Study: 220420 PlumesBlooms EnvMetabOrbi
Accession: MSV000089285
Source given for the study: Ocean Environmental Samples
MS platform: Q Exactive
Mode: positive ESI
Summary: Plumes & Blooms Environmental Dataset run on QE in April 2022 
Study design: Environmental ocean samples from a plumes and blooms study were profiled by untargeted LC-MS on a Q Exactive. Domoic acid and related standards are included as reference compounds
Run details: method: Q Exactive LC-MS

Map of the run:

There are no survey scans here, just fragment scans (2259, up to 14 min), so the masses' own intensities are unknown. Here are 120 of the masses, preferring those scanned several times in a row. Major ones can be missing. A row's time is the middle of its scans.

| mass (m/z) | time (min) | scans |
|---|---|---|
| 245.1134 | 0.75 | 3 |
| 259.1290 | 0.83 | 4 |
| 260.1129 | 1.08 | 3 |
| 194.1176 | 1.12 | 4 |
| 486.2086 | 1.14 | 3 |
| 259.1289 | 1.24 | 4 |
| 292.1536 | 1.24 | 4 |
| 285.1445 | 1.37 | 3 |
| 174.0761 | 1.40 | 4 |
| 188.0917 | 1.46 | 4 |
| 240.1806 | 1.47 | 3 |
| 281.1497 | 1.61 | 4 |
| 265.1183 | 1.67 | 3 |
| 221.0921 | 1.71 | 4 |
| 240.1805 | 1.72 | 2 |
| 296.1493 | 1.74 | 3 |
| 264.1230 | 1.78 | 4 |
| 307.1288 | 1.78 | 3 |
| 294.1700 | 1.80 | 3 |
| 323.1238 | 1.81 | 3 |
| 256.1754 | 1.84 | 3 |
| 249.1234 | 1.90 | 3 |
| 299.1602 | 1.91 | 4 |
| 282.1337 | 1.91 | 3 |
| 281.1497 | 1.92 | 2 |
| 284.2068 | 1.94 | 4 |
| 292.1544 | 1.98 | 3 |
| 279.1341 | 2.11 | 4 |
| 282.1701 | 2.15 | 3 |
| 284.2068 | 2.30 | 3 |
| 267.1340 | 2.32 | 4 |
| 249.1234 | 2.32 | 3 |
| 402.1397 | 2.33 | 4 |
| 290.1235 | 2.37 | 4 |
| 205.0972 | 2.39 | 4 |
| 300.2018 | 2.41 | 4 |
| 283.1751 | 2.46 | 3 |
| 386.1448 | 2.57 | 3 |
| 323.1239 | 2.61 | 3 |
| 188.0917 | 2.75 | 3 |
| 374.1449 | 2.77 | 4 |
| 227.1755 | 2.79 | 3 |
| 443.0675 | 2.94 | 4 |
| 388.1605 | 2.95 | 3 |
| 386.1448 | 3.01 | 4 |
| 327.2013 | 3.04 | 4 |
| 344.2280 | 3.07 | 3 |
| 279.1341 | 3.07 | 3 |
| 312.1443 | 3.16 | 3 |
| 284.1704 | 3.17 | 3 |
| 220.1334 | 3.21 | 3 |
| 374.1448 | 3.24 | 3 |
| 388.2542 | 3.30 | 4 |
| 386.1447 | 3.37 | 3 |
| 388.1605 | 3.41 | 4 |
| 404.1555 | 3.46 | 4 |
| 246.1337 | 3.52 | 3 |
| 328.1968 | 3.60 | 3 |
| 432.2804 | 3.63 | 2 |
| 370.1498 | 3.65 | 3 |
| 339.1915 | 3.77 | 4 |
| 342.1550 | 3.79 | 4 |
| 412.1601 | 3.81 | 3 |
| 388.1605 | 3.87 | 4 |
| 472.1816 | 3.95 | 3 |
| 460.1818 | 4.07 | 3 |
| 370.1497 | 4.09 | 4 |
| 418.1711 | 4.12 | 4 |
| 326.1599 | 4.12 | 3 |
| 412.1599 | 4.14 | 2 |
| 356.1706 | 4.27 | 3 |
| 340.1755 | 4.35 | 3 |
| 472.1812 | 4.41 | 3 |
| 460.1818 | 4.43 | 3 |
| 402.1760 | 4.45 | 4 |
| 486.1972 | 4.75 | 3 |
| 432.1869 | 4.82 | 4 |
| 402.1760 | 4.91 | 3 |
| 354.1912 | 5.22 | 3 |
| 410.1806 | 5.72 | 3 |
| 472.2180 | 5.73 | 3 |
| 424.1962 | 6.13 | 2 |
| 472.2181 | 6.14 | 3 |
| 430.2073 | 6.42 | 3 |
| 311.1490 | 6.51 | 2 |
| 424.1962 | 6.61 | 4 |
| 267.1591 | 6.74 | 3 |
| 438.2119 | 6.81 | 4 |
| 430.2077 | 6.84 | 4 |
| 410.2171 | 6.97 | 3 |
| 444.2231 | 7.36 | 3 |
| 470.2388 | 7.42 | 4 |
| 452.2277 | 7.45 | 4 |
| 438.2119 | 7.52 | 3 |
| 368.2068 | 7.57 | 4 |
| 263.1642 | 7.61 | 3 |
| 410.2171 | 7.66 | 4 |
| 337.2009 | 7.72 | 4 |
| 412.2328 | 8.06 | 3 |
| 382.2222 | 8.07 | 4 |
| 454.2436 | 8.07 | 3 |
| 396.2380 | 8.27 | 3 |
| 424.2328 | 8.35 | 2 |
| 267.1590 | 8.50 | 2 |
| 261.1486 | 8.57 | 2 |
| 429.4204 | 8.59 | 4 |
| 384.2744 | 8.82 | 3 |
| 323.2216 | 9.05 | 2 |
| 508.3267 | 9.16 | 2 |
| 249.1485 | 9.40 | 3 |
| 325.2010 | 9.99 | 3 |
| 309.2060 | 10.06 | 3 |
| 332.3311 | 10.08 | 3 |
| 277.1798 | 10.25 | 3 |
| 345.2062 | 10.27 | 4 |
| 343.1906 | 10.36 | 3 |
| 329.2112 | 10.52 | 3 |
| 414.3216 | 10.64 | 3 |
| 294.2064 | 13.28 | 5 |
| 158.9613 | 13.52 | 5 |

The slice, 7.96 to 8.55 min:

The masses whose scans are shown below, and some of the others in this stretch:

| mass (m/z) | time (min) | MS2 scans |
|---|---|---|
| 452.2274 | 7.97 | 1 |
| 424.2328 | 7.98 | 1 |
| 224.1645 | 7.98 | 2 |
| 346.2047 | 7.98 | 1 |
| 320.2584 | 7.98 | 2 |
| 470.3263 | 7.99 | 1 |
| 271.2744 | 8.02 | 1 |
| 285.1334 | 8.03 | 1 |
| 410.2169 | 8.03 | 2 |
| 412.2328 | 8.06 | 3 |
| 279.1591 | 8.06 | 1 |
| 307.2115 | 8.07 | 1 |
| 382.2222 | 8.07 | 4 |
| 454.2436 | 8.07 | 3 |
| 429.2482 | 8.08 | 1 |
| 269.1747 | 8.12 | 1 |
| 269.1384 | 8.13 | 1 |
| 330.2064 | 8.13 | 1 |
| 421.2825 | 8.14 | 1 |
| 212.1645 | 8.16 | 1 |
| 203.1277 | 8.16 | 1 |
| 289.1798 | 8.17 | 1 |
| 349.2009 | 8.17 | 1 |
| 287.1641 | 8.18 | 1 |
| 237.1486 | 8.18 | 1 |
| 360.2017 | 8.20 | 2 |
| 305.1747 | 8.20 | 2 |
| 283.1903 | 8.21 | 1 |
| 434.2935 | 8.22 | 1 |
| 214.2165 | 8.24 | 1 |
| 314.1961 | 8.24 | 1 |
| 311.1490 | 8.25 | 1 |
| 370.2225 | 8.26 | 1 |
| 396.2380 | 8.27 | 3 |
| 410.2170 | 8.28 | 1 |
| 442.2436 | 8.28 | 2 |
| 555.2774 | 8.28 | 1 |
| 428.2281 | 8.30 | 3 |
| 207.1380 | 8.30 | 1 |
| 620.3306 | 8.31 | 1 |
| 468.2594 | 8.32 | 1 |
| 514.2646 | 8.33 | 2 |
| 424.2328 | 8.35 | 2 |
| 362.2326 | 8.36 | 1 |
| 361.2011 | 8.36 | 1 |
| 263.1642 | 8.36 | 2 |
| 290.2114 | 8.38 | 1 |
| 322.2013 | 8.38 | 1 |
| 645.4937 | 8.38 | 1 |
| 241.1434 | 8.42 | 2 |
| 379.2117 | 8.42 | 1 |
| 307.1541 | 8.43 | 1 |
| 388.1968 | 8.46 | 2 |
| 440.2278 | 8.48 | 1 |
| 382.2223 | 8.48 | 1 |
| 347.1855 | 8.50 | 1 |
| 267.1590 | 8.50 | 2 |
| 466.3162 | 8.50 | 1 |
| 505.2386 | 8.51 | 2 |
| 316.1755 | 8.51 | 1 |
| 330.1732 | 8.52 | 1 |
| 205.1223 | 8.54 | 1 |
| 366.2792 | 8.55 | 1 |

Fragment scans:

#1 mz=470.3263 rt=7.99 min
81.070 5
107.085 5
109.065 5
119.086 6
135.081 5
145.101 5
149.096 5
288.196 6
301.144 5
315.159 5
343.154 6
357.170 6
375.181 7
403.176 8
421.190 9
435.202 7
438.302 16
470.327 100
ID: Tentative composition C29H44NO4+.
Assigned peaks: 81.070 = C6H9+ | 107.085 = C8H11+ | 109.065 = C7H9O+ | 119.086 = C9H11+ | 135.081 = C9H11O+ | 145.101 = C11H13+ | 149.096 = C10H13O+ | 288.196 = C18H26NO2+ | 301.144 = C18H21O4+ | 315.159 = C19H23O4+ | 438.302 = C28H40NO3+ | 470.327 = precursor

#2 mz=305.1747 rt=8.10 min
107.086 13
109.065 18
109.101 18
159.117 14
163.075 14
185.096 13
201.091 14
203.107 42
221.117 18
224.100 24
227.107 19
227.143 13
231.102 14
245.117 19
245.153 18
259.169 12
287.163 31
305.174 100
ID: The ion is C18H25O4+.
Assigned peaks: 107.086 = C8H11+ | 109.065 = C7H9O+ | 109.101 = C8H13+ | 159.117 = C12H15+ | 163.075 = C10H11O2+ | 185.096 = C13H13O+ | 201.091 = C13H13O2+ | 203.107 = C13H15O2+ | 221.117 = C13H17O3+ | 227.107 = C15H15O2+ | 227.143 = C16H19O+ | 231.102 = C14H15O3+ | 245.117 = C15H17O3+ | 245.153 = C16H21O2+ | 259.169 = C17H23O2+ | 287.163 = C18H23O3+ | 305.174 = precursor

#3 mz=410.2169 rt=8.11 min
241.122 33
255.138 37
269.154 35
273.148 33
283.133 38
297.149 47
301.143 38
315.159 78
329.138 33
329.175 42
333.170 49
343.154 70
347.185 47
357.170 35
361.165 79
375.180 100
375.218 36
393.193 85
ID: C21H32NO7+; most likely C21H28O7 as [M+NH4]+. No structure assigned.
Assigned peaks: 269.154 = C18H21O2+ | 273.148 = C17H21O3+ | 283.133 = C18H19O3+ | 297.149 = C19H21O3+ | 301.143 = C18H21O4+ | 315.159 = C19H23O4+ | 329.138 = C19H21O5+ | 329.175 = C20H25O4+ | 333.170 = C19H25O5+ | 343.154 = C20H23O5+ | 347.185 = C20H27O5+ | 357.170 = C21H25O5+ | 361.165 = C20H25O6+ | 375.180 = C21H27O6+

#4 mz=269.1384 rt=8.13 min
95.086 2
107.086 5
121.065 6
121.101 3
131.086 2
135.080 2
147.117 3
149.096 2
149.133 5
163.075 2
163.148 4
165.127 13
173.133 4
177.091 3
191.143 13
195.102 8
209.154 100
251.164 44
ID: C14H21O5+; most likely C14H20O5 as [M+H]+. No structure assigned.
Assigned peaks: 107.086 = C8H11+ | 121.065 = C8H9O+ | 149.133 = C11H17+ | 165.127 = C11H17O+ | 173.133 = C13H17+ | 191.143 = C13H19O+ | 195.102 = C11H15O3+

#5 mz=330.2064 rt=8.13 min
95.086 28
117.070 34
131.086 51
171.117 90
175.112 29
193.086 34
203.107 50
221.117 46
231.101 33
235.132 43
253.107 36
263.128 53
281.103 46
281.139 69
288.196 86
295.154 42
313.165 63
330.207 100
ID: The ion is C20H28NO3+.
Assigned peaks: 95.086 = C7H11+ | 117.070 = C9H9+ | 131.086 = C10H11+ | 171.117 = C13H15+ | 175.112 = C12H15O+ | 193.086 = C11H13O3+ | 203.107 = C13H15O2+ | 221.117 = C13H17O3+ | 231.101 = C14H15O3+ | 288.196 = C18H26NO2+ | 330.207 = precursor

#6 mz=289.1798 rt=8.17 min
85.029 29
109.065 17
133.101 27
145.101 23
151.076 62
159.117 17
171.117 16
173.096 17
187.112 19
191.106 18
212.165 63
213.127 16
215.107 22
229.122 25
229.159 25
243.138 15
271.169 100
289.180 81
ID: The ion is C18H25O3+.
Assigned peaks: 85.029 = C4H5O2+ | 109.065 = C7H9O+ | 133.101 = C10H13+ | 145.101 = C11H13+ | 151.076 = C9H11O2+ | 159.117 = C12H15+ | 171.117 = C13H15+ | 173.096 = C12H13O+ | 187.112 = C13H15O+ | 191.106 = C12H15O2+ | 213.127 = C15H17O+ | 215.107 = C14H15O2+ | 229.122 = C15H17O2+ | 229.159 = C16H21O+ | 243.138 = C16H19O2+ | 271.169 = C18H23O2+ | 289.180 = precursor

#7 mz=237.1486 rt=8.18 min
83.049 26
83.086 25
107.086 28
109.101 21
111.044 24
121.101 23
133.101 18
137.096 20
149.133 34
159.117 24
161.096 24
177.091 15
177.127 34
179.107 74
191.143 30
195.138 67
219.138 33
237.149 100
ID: The ion is C14H21O3+.
Assigned peaks: 83.049 = C5H7O+ | 83.086 = C6H11+ | 107.086 = C8H11+ | 109.101 = C8H13+ | 111.044 = C6H7O2+ | 121.101 = C9H13+ | 133.101 = C10H13+ | 137.096 = C9H13O+ | 149.133 = C11H17+ | 159.117 = C12H15+ | 161.096 = C11H13O+ | 177.091 = C11H13O2+ | 177.127 = C12H17O+ | 179.107 = C11H15O2+ | 191.143 = C13H19O+ | 195.138 = C12H19O2+ | 219.138 = C14H19O2+ | 237.149 = precursor

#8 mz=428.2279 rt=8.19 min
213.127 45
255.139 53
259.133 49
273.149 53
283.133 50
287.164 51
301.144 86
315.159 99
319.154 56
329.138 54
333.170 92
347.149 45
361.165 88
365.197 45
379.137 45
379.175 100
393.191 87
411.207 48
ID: C21H34NO8+; most likely C21H30O8 as [M+NH4]+. No structure assigned.
Assigned peaks: 213.127 = C15H17O+ | 283.133 = C18H19O3+ | 287.164 = C18H23O3+ | 301.144 = C18H21O4+ | 315.159 = C19H23O4+ | 319.154 = C18H23O5+ | 329.138 = C19H21O5+ | 333.170 = C19H25O5+ | 347.149 = C19H23O6+ | 361.165 = C20H25O6+ | 365.197 = C20H29O6+ | 379.175 = C20H27O7+ | 393.191 = C21H29O7+

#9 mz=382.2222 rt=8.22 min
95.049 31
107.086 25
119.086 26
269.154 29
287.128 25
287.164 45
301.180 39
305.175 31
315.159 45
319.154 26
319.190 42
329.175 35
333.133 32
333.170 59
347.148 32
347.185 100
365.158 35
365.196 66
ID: C20H32NO6+; most likely C20H28O6 as [M+NH4]+. No structure assigned.
Assigned peaks: 95.049 = C6H7O+ | 107.086 = C8H11+ | 119.086 = C9H11+ | 269.154 = C18H21O2+ | 287.128 = C17H19O4+ | 287.164 = C18H23O3+ | 301.180 = C19H25O3+ | 305.175 = C18H25O4+ | 315.159 = C19H23O4+ | 319.154 = C18H23O5+ | 319.190 = C19H27O4+ | 329.175 = C20H25O4+ | 333.170 = C19H25O5+ | 347.185 = C20H27O5+ | 365.196 = C20H29O6+

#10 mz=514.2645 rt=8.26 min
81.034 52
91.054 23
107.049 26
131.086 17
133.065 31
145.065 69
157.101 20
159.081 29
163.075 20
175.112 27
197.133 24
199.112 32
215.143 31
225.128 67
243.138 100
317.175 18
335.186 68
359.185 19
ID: C25H40NO10+; most likely C25H36O10 as [M+NH4]+. No structure assigned.
Assigned peaks: 81.034 = C5H5O+ | 91.054 = C7H7+ | 107.049 = C7H7O+ | 131.086 = C10H11+ | 133.065 = C9H9O+ | 145.065 = C10H9O+ | 157.101 = C12H13+ | 159.081 = C11H11O+ | 163.075 = C10H11O2+ | 175.112 = C12H15O+ | 197.133 = C15H17+ | 199.112 = C14H15O+ | 215.143 = C15H19O+ | 225.128 = C16H17O+ | 243.138 = C16H19O2+ | 317.175 = C19H25O4+ | 335.186 = C19H27O5+

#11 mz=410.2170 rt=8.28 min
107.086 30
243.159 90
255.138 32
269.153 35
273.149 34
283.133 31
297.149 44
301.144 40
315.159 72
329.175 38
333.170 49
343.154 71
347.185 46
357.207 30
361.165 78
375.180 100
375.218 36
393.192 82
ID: C21H32NO7+; most likely C21H28O7 as [M+NH4]+. No structure assigned.
Assigned peaks: 107.086 = C8H11+ | 243.159 = C13H23O4+ | 269.153 = C18H21O2+ | 273.149 = C17H21O3+ | 283.133 = C18H19O3+ | 297.149 = C19H21O3+ | 301.144 = C18H21O4+ | 315.159 = C19H23O4+ | 329.175 = C20H25O4+ | 333.170 = C19H25O5+ | 343.154 = C20H23O5+ | 347.185 = C20H27O5+ | 361.165 = C20H25O6+ | 375.180 = C21H27O6+

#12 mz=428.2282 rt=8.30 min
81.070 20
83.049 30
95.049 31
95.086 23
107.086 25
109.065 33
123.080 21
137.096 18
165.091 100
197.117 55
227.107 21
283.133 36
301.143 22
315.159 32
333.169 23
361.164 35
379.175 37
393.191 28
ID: C21H34NO8+; most likely C21H30O8 as [M+NH4]+. No structure assigned.
Assigned peaks: 81.070 = C6H9+ | 83.049 = C5H7O+ | 95.049 = C6H7O+ | 95.086 = C7H11+ | 107.086 = C8H11+ | 109.065 = C7H9O+ | 123.080 = C8H11O+ | 137.096 = C9H13O+ | 165.091 = C10H13O2+ | 197.117 = C11H17O3+ | 227.107 = C15H15O2+ | 283.133 = C18H19O3+ | 301.143 = C18H21O4+ | 315.159 = C19H23O4+ | 333.169 = C19H25O5+ | 361.164 = C20H25O6+ | 379.175 = C20H27O7+ | 393.191 = C21H29O7+

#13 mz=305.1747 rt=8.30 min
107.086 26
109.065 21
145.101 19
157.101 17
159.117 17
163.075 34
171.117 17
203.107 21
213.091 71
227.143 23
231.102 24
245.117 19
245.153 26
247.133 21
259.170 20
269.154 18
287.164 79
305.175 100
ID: The ion is C18H25O4+.
Assigned peaks: 107.086 = C8H11+ | 109.065 = C7H9O+ | 145.101 = C11H13+ | 157.101 = C12H13+ | 159.117 = C12H15+ | 163.075 = C10H11O2+ | 171.117 = C13H15+ | 203.107 = C13H15O2+ | 227.143 = C16H19O+ | 231.102 = C14H15O3+ | 245.117 = C15H17O3+ | 245.153 = C16H21O2+ | 247.133 = C15H19O3+ | 259.170 = C17H23O2+ | 269.154 = C18H21O2+ | 287.164 = C18H23O3+ | 305.175 = precursor

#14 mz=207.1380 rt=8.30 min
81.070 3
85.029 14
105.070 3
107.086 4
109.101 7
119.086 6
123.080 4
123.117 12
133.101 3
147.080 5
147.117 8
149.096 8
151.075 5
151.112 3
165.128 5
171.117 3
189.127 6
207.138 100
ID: The ion is C13H19O2+.
Assigned peaks: 81.070 = C6H9+ | 85.029 = C4H5O2+ | 105.070 = C8H9+ | 107.086 = C8H11+ | 109.101 = C8H13+ | 119.086 = C9H11+ | 123.080 = C8H11O+ | 123.117 = C9H15+ | 133.101 = C10H13+ | 147.080 = C10H11O+ | 147.117 = C11H15+ | 149.096 = C10H13O+ | 151.075 = C9H11O2+ | 151.112 = C10H15O+ | 165.128 = C11H17O+ | 171.117 = C13H15+ | 189.127 = C13H17O+ | 207.138 = precursor

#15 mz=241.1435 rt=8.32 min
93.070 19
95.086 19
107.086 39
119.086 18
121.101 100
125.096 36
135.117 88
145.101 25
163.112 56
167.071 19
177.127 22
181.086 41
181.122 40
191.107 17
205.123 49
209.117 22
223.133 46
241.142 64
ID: The ion is C13H21O4+.
Assigned peaks: 93.070 = C7H9+ | 95.086 = C7H11+ | 107.086 = C8H11+ | 119.086 = C9H11+ | 121.101 = C9H13+ | 125.096 = C8H13O+ | 135.117 = C10H15+ | 145.101 = C11H13+ | 163.112 = C11H15O+ | 167.071 = C9H11O3+ | 177.127 = C12H17O+ | 181.086 = C10H13O3+ | 181.122 = C11H17O2+ | 191.107 = C12H15O2+ | 205.123 = C13H17O2+ | 209.117 = C12H17O3+ | 223.133 = C13H19O3+ | 241.142 = precursor

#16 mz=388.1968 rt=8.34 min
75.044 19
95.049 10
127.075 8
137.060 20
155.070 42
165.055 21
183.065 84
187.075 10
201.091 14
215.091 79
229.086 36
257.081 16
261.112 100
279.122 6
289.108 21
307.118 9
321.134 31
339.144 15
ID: C18H30NO8+; most likely C18H26O8 as [M+NH4]+. No structure assigned.
Assigned peaks: 75.044 = C3H7O2+ | 95.049 = C6H7O+ | 127.075 = C7H11O2+ | 137.060 = C8H9O2+ | 155.070 = C8H11O3+ | 165.055 = C9H9O3+ | 183.065 = C9H11O4+ | 187.075 = C12H11O2+ | 201.091 = C13H13O2+ | 215.091 = C10H15O5+ | 257.081 = C15H13O4+ | 261.112 = C15H17O4+ | 279.122 = C15H19O5+ | 289.108 = C16H17O5+ | 307.118 = C16H19O6+ | 321.134 = C17H21O6+ | 339.144 = C17H23O7+

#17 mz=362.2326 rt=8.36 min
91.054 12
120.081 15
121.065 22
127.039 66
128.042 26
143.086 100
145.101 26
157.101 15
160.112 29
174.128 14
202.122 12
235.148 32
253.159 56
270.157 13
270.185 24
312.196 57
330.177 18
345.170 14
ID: C21H32NO4+; most likely C21H31NO4 as [M+H]+. No structure assigned.
Assigned peaks: 91.054 = C7H7+ | 120.081 = C8H10N+ | 121.065 = C8H9O+ | 127.039 = C6H7O3+ | 143.086 = C11H11+ | 145.101 = C11H13+ | 157.101 = C12H13+ | 160.112 = C11H14N+ | 174.128 = C12H16N+ | 202.122 = C13H16NO+ | 235.148 = C18H19+ | 253.159 = C18H21O+ | 270.185 = C18H24NO+ | 312.196 = C20H26NO2+

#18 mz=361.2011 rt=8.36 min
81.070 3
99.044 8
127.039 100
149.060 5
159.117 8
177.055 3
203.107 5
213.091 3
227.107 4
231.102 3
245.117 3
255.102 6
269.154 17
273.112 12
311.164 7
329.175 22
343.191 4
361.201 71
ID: The ion is C21H29O5+.
Assigned peaks: 99.044 = C5H7O2+ | 127.039 = C6H7O3+ | 149.060 = C9H9O2+ | 159.117 = C12H15+ | 203.107 = C13H15O2+ | 227.107 = C15H15O2+ | 269.154 = C18H21O2+ | 273.112 = C16H17O4+ | 311.164 = C20H23O3+ | 329.175 = C20H25O4+ | 343.191 = C21H27O4+ | 361.201 = precursor

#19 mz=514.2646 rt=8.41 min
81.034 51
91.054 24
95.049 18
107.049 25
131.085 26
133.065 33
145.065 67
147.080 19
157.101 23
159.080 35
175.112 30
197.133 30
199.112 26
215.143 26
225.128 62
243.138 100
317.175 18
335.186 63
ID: C25H40NO10+; most likely C25H36O10 as [M+NH4]+. No structure assigned.
Assigned peaks: 81.034 = C5H5O+ | 91.054 = C7H7+ | 95.049 = C6H7O+ | 107.049 = C7H7O+ | 131.085 = C10H11+ | 133.065 = C9H9O+ | 145.065 = C10H9O+ | 147.080 = C10H11O+ | 157.101 = C12H13+ | 159.080 = C11H11O+ | 175.112 = C12H15O+ | 197.133 = C15H17+ | 199.112 = C14H15O+ | 215.143 = C15H19O+ | 225.128 = C16H17O+ | 243.138 = C16H19O2+ | 317.175 = C19H25O4+ | 335.186 = C19H27O5+

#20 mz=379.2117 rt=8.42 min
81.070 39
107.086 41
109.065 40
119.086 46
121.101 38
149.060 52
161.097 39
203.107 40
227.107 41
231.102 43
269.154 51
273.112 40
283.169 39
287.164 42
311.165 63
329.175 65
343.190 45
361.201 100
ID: The ion is C21H31O6+.
Assigned peaks: 81.070 = C6H9+ | 107.086 = C8H11+ | 109.065 = C7H9O+ | 119.086 = C9H11+ | 121.101 = C9H13+ | 149.060 = C9H9O2+ | 161.097 = C11H13O+ | 203.107 = C13H15O2+ | 231.102 = C14H15O3+ | 269.154 = C18H21O2+ | 283.169 = C19H23O2+ | 287.164 = C18H23O3+ | 311.165 = C20H23O3+ | 329.175 = C20H25O4+ | 343.190 = C21H27O4+ | 361.201 = C21H29O5+

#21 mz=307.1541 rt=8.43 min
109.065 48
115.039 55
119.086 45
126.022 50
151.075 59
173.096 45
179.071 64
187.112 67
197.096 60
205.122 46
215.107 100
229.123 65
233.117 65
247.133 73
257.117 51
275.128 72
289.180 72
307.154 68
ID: The ion is C17H23O5+.
Assigned peaks: 109.065 = C7H9O+ | 115.039 = C5H7O3+ | 119.086 = C9H11+ | 151.075 = C9H11O2+ | 173.096 = C12H13O+ | 179.071 = C10H11O3+ | 187.112 = C13H15O+ | 197.096 = C14H13O+ | 205.122 = C13H17O2+ | 215.107 = C14H15O2+ | 229.123 = C15H17O2+ | 233.117 = C14H17O3+ | 247.133 = C15H19O3+ | 257.117 = C16H17O3+ | 275.128 = C16H19O4+ | 307.154 = precursor

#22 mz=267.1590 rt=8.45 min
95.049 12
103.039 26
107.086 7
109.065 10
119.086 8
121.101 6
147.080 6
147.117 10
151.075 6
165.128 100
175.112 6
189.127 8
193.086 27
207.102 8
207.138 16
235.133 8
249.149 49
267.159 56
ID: The ion is C15H23O4+.
Assigned peaks: 95.049 = C6H7O+ | 103.039 = C4H7O3+ | 107.086 = C8H11+ | 109.065 = C7H9O+ | 119.086 = C9H11+ | 121.101 = C9H13+ | 147.080 = C10H11O+ | 147.117 = C11H15+ | 151.075 = C9H11O2+ | 165.128 = C11H17O+ | 175.112 = C12H15O+ | 189.127 = C13H17O+ | 193.086 = C11H13O3+ | 207.102 = C12H15O3+ | 207.138 = C13H19O2+ | 235.133 = C14H19O3+ | 249.149 = C15H21O3+ | 267.159 = precursor

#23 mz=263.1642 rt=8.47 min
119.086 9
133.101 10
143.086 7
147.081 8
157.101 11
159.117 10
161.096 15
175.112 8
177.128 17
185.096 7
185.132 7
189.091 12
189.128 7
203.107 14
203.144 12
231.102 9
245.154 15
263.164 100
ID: The ion is C16H23O3+.
Assigned peaks: 119.086 = C9H11+ | 133.101 = C10H13+ | 143.086 = C11H11+ | 147.081 = C10H11O+ | 157.101 = C12H13+ | 159.117 = C12H15+ | 161.096 = C11H13O+ | 175.112 = C12H15O+ | 177.128 = C12H17O+ | 185.096 = C13H13O+ | 185.132 = C14H17+ | 189.091 = C12H13O2+ | 189.128 = C13H17O+ | 203.107 = C13H15O2+ | 203.144 = C14H19O+ | 245.154 = C16H21O2+ | 263.164 = precursor

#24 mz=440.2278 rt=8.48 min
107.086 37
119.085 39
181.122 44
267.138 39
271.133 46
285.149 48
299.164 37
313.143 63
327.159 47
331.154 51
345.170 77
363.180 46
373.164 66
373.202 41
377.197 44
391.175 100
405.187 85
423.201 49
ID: C22H34NO8+; most likely C22H30O8 as [M+NH4]+. No structure assigned.
Assigned peaks: 107.086 = C8H11+ | 119.085 = C9H11+ | 181.122 = C11H17O2+ | 299.164 = C19H23O3+ | 313.143 = C19H21O4+ | 327.159 = C20H23O4+ | 331.154 = C19H23O5+ | 345.170 = C20H25O5+ | 363.180 = C20H27O6+ | 373.164 = C21H25O6+ | 377.197 = C21H29O6+ | 391.175 = C21H27O7+ | 423.201 = C22H31O8+

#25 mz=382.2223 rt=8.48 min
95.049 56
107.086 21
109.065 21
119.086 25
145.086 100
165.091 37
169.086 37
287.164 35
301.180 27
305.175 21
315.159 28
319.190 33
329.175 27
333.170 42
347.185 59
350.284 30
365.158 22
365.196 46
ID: C20H32NO6+; most likely C20H28O6 as [M+NH4]+. No structure assigned.
Assigned peaks: 95.049 = C6H7O+ | 107.086 = C8H11+ | 109.065 = C7H9O+ | 119.086 = C9H11+ | 145.086 = C7H13O3+ | 165.091 = C10H13O2+ | 169.086 = C9H13O3+ | 287.164 = C18H23O3+ | 301.180 = C19H25O3+ | 305.175 = C18H25O4+ | 315.159 = C19H23O4+ | 319.190 = C19H27O4+ | 329.175 = C20H25O4+ | 333.170 = C19H25O5+ | 347.185 = C20H27O5+ | 365.196 = C20H29O6+

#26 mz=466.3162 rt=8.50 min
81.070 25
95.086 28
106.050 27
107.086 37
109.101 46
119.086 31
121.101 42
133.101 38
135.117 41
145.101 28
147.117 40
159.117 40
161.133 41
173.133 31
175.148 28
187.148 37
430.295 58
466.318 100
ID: The ion is C26H44NO6+.
Assigned peaks: 81.070 = C6H9+ | 95.086 = C7H11+ | 106.050 = C3H8NO3+ | 107.086 = C8H11+ | 109.101 = C8H13+ | 119.086 = C9H11+ | 121.101 = C9H13+ | 133.101 = C10H13+ | 135.117 = C10H15+ | 145.101 = C11H13+ | 147.117 = C11H15+ | 159.117 = C12H15+ | 161.133 = C12H17+ | 173.133 = C13H17+ | 175.148 = C13H19+ | 187.148 = C14H19+ | 430.295 = C26H40NO4+ | 466.318 = precursor

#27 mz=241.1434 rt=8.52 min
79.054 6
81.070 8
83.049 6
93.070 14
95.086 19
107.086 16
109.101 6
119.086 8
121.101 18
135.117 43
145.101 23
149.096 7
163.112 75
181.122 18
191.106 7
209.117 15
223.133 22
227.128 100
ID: The ion is C13H21O4+.
Assigned peaks: 79.054 = C6H7+ | 81.070 = C6H9+ | 83.049 = C5H7O+ | 93.070 = C7H9+ | 95.086 = C7H11+ | 107.086 = C8H11+ | 109.101 = C8H13+ | 119.086 = C9H11+ | 121.101 = C9H13+ | 135.117 = C10H15+ | 145.101 = C11H13+ | 149.096 = C10H13O+ | 163.112 = C11H15O+ | 181.122 = C11H17O2+ | 191.106 = C12H15O2+ | 209.117 = C12H17O3+ | 223.133 = C13H19O3+ | 227.128 = C12H19O4+

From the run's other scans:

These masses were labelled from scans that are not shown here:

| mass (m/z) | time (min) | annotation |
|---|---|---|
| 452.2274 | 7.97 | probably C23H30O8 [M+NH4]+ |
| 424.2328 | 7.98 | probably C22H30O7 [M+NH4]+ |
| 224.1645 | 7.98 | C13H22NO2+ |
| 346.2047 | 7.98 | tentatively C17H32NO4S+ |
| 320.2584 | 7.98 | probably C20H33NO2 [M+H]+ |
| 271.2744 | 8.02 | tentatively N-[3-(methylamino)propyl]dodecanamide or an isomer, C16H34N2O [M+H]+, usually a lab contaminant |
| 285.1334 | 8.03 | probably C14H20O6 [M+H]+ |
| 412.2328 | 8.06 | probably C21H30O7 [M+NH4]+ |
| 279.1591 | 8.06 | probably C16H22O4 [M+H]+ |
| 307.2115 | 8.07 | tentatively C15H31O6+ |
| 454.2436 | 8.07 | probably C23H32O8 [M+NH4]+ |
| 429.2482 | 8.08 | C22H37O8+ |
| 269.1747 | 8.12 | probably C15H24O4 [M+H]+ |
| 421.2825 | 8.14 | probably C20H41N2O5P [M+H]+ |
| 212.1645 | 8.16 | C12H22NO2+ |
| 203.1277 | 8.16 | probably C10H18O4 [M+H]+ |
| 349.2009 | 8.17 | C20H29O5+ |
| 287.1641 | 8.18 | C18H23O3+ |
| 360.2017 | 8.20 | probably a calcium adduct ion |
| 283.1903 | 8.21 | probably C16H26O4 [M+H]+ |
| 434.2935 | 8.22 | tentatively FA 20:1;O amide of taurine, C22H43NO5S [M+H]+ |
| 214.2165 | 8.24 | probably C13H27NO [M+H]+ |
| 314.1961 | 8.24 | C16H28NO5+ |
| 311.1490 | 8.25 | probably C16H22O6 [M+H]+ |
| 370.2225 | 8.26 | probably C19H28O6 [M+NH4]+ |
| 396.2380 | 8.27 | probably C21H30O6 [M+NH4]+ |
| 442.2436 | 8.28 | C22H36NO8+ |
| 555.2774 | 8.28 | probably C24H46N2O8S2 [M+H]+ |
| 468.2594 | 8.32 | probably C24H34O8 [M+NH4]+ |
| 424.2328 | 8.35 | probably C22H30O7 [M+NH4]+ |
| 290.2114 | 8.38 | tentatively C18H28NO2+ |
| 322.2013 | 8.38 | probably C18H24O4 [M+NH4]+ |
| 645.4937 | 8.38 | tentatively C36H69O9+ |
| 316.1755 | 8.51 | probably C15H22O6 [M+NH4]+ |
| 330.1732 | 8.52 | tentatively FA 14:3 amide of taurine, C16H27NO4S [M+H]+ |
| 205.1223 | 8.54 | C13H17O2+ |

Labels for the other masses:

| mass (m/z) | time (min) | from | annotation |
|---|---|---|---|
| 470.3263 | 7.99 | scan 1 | tentatively C29H44NO4+ |
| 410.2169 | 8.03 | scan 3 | probably C21H28O7 [M+NH4]+ |
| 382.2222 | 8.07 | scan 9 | probably C20H28O6 [M+NH4]+ |
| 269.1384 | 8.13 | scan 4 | probably C14H20O5 [M+H]+ |
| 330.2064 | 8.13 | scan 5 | C20H28NO3+ |
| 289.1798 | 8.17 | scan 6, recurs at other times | C18H25O3+ (perhaps background, or a peak's tail) |
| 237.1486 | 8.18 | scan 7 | C14H21O3+ |
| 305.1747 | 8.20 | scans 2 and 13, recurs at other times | C18H25O4+ (perhaps background, or a peak's tail) |
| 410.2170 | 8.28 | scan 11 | probably C21H28O7 [M+NH4]+ |
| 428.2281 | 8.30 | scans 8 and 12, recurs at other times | probably C21H30O8 [M+NH4]+ (perhaps background, or a peak's tail) |
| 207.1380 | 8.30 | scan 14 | C13H19O2+ |
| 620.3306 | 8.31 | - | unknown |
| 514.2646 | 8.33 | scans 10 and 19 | probably C25H36O10 [M+NH4]+ |
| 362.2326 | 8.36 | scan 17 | probably C21H31NO4 [M+H]+ |
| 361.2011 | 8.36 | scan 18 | C21H29O5+ |
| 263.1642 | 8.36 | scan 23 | C16H23O3+ |
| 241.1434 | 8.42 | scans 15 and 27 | C13H21O4+ |
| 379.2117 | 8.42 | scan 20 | C21H31O6+ |
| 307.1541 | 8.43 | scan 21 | C17H23O5+ |
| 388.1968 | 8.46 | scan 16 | probably C18H26O8 [M+NH4]+ |
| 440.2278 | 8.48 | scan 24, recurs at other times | probably C22H30O8 [M+NH4]+ (perhaps background, or a peak's tail) |
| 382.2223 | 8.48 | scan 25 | probably C20H28O6 [M+NH4]+ |
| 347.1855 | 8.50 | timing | probably [M+H-H2O]+ of the molecule that gives 382.2223 (C20H28O6) |
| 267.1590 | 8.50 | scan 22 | C15H23O4+ |
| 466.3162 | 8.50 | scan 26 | C26H44NO6+ |
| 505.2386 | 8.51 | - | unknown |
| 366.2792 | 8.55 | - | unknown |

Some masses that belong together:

- At 8.48 min, 2 masses probably come from one molecule, C20H28O6: 382.2223 [M+NH4]+ and 347.1855 [M+H-H2O]+.